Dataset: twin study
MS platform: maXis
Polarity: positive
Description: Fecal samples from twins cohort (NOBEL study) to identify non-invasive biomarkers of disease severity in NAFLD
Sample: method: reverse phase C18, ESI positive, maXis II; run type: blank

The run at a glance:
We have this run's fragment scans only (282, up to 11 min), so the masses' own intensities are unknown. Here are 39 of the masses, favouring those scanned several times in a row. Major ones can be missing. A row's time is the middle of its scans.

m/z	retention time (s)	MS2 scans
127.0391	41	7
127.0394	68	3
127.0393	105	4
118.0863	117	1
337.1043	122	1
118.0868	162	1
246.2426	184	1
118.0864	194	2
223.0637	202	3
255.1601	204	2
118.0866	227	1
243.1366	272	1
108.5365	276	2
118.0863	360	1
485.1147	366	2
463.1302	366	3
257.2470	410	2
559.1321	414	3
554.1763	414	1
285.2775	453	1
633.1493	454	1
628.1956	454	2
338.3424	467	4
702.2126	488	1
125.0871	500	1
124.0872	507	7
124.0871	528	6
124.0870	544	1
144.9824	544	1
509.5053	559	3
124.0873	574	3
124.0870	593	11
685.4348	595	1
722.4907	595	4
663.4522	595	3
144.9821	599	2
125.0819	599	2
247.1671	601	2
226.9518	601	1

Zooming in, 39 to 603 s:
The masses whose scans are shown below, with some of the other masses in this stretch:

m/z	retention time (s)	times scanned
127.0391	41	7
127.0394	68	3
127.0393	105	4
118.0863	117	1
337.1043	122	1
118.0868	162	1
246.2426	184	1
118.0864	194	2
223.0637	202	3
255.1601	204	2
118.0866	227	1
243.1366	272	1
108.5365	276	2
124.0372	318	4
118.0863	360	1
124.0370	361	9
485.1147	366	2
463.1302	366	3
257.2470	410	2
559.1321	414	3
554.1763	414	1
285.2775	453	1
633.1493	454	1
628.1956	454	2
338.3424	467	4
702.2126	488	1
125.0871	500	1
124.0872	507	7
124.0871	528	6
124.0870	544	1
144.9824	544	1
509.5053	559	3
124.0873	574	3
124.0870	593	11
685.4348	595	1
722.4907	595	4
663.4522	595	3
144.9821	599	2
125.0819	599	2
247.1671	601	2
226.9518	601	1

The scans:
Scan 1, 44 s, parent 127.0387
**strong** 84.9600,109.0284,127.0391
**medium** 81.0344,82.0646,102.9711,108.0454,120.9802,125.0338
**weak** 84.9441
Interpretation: Composition C6H7O3+; not identified further. A better scan would help confirm this.

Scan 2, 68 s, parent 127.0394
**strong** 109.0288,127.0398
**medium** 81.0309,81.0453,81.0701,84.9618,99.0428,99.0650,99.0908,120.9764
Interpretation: Composition C6H7O3+; not identified further. A better scan would help confirm this. Estimated probability 0.95.
Annotated peaks: 99.0428 C5H7O2+; 109.0288 C6H5O2+; 127.0398 C6H7O3+ (precursor)

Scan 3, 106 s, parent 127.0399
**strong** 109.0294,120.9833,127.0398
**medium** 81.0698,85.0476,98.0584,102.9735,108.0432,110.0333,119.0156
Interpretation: Losses from the precursor: H2O to 109.0294.

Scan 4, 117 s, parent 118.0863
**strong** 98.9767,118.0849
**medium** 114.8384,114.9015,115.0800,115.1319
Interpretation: Composition C5H12NO2+; not identified further.

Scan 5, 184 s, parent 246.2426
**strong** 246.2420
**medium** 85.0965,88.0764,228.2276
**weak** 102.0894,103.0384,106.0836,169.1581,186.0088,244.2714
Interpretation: Composition C14H32NO2+; not identified further.

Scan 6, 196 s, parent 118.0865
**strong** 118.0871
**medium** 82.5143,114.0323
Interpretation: Tentative composition C5H12NO2+. A better scan would help confirm this.

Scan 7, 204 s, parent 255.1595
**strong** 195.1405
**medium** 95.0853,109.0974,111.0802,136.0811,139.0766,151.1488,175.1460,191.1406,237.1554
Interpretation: Tentative composition C14H23O4+. A better scan would help confirm this. Much of the strong signal is not assigned to this ion.

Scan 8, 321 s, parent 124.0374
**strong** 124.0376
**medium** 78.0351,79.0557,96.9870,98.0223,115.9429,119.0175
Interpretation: Likely inorganic or metal-containing ion. A better scan would help confirm this. Estimated probability 0.62.

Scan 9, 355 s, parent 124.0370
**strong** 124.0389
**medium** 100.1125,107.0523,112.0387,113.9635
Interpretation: Likely inorganic or metal-containing ion. A better scan would help confirm this. Estimated probability 0.58.

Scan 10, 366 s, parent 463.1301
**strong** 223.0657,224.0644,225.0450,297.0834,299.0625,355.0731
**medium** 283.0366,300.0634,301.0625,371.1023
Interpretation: Likely siloxane background ion. Estimated probability 0.88.

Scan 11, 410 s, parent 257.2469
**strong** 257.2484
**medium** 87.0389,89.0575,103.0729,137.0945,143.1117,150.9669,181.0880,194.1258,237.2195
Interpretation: Tentative composition C16H33O2+.

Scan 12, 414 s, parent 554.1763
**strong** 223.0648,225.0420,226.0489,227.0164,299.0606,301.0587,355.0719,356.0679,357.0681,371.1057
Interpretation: Likely siloxane background ion. A better scan would help confirm this. Estimated probability 0.93.

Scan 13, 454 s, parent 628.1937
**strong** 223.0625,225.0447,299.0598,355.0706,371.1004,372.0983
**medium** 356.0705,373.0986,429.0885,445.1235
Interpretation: Likely siloxane background ion. Estimated probability 0.95.

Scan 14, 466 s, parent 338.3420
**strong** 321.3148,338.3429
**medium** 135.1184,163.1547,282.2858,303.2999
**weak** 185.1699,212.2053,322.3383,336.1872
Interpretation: Tentative composition C22H44NO+.

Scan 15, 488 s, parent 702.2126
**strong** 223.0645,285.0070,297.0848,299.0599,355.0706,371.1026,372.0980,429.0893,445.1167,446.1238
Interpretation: Likely siloxane background ion. Estimated probability 0.95.

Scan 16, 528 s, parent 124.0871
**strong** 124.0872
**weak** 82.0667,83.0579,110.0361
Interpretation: Tentative composition C6H10N3+.

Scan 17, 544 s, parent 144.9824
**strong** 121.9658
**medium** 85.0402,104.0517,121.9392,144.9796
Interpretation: Tentative composition C5H2N2NaS+. Much of the strong signal is not assigned to this ion.

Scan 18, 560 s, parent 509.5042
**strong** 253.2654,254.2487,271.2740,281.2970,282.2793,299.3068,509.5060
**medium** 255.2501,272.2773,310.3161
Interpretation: Composition C32H65N2O2+; not identified further. A better scan would help confirm this.

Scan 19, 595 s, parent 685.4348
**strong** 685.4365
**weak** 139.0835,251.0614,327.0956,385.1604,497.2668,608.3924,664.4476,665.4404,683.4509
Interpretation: Tentative composition C42H63NaO4P+. This ion alone may not settle the call.

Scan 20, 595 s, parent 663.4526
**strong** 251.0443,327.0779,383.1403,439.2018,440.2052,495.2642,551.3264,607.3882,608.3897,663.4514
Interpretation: Putatively Tris(2,4-di-tert-butylphenyl)phosphate (C42H63O4P, [M+H]+): c1(OP(=O)(Oc2ccc(C(C)(C)C)cc2C(C)(C)C)Oc2ccc(C(C)(C)C)cc2C(C)(C)C)ccc(C(C)(C)C)cc1C(C)(C)C.
Annotated peaks: 383.1403 C22H24O4P+; 439.2018 C26H32O4P+; 495.2642 C30H40O4P+; 551.3264 C34H48O4P+; 607.3882 C38H56O4P+; 663.4514 C42H64O4P+ (precursor)

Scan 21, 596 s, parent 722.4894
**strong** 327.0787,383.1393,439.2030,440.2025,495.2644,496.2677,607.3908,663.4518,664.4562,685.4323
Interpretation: Tentative composition C44H69NO5P+. Estimated probability 0.58.
Annotated peaks: 439.2030 C26H32O4P+; 495.2644 C30H40O4P+; 607.3908 C38H56O4P+; 663.4518 C42H64O4P+

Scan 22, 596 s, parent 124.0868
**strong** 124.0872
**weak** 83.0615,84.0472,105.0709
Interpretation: Composition C6H10N3+; not identified further. A better scan would help confirm this.

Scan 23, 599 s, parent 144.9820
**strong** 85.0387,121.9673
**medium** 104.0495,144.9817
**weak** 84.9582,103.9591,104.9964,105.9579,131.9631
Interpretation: Likely inorganic or metal-containing ion. Estimated probability 0.80.

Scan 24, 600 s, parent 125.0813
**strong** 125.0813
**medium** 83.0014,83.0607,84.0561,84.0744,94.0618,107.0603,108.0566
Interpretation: Composition C5H9N4+; not identified further. A better scan would help confirm this.

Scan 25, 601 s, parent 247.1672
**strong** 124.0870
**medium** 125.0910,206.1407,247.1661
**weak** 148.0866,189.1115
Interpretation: Tentative composition C12H19N6+. A better scan would help confirm this. Estimated probability 0.83.
Annotated peaks: 124.0870 C6H10N3+; 247.1661 C12H19N6+ (precursor)

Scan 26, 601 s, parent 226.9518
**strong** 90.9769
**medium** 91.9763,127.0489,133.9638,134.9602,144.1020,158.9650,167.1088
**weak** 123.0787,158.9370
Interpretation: Likely salt cluster ion. Estimated probability 0.97.

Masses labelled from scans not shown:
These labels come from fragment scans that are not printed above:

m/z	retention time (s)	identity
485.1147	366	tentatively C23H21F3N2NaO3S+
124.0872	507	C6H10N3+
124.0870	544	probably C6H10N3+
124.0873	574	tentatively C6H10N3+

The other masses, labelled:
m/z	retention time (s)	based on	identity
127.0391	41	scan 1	probably C6H7O3+
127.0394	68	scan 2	probably C6H7O3+
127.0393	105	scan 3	unknown
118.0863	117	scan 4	probably C5H12NO2+
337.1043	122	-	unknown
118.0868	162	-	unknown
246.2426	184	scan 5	probably C14H32NO2+
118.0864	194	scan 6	tentatively C5H12NO2+
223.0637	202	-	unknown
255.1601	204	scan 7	tentatively C14H23O4+ (the spectrum may be mixed)
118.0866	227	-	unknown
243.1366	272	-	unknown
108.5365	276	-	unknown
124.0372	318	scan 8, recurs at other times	probably an inorganic or metal-containing ion (perhaps background, or a peak's tail)
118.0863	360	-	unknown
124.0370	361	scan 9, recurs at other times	probably an inorganic or metal-containing ion (perhaps background, or a peak's tail)
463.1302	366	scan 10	probably a siloxane background ion
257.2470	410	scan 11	tentatively C16H33O2+
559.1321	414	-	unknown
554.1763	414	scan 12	probably a siloxane background ion
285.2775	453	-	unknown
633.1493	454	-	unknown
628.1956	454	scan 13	probably a siloxane background ion
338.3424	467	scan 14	tentatively C22H44NO+
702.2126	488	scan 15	probably a siloxane background ion
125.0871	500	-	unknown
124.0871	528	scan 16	tentatively C6H10N3+
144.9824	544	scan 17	tentatively C5H2N2NaS+ (the spectrum may be mixed)
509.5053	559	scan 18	probably C32H65N2O2+
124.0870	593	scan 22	probably C6H10N3+
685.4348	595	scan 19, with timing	probably [M+Na]+ of the molecule that gives 663.4522 (putatively Tris(2,4-di-tert-butylphenyl)phosphate), usually a lab contaminant
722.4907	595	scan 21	tentatively C44H69NO5P+
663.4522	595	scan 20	putatively Tris(2,4-di-tert-butylphenyl)phosphate, C42H63O4P [M+H]+, usually a lab contaminant
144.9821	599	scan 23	probably an inorganic or metal-containing ion
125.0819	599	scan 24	probably C5H9N4+
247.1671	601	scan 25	tentatively C12H19N6+
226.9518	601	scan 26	probably a salt cluster ion

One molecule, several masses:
- At 595 s, 2 masses probably come from one molecule, putatively Tris(2,4-di-tert-butylphenyl)phosphate (C42H63O4P), usually a lab contaminant: 663.4522 [M+H]+ and 685.4348 [M+Na]+.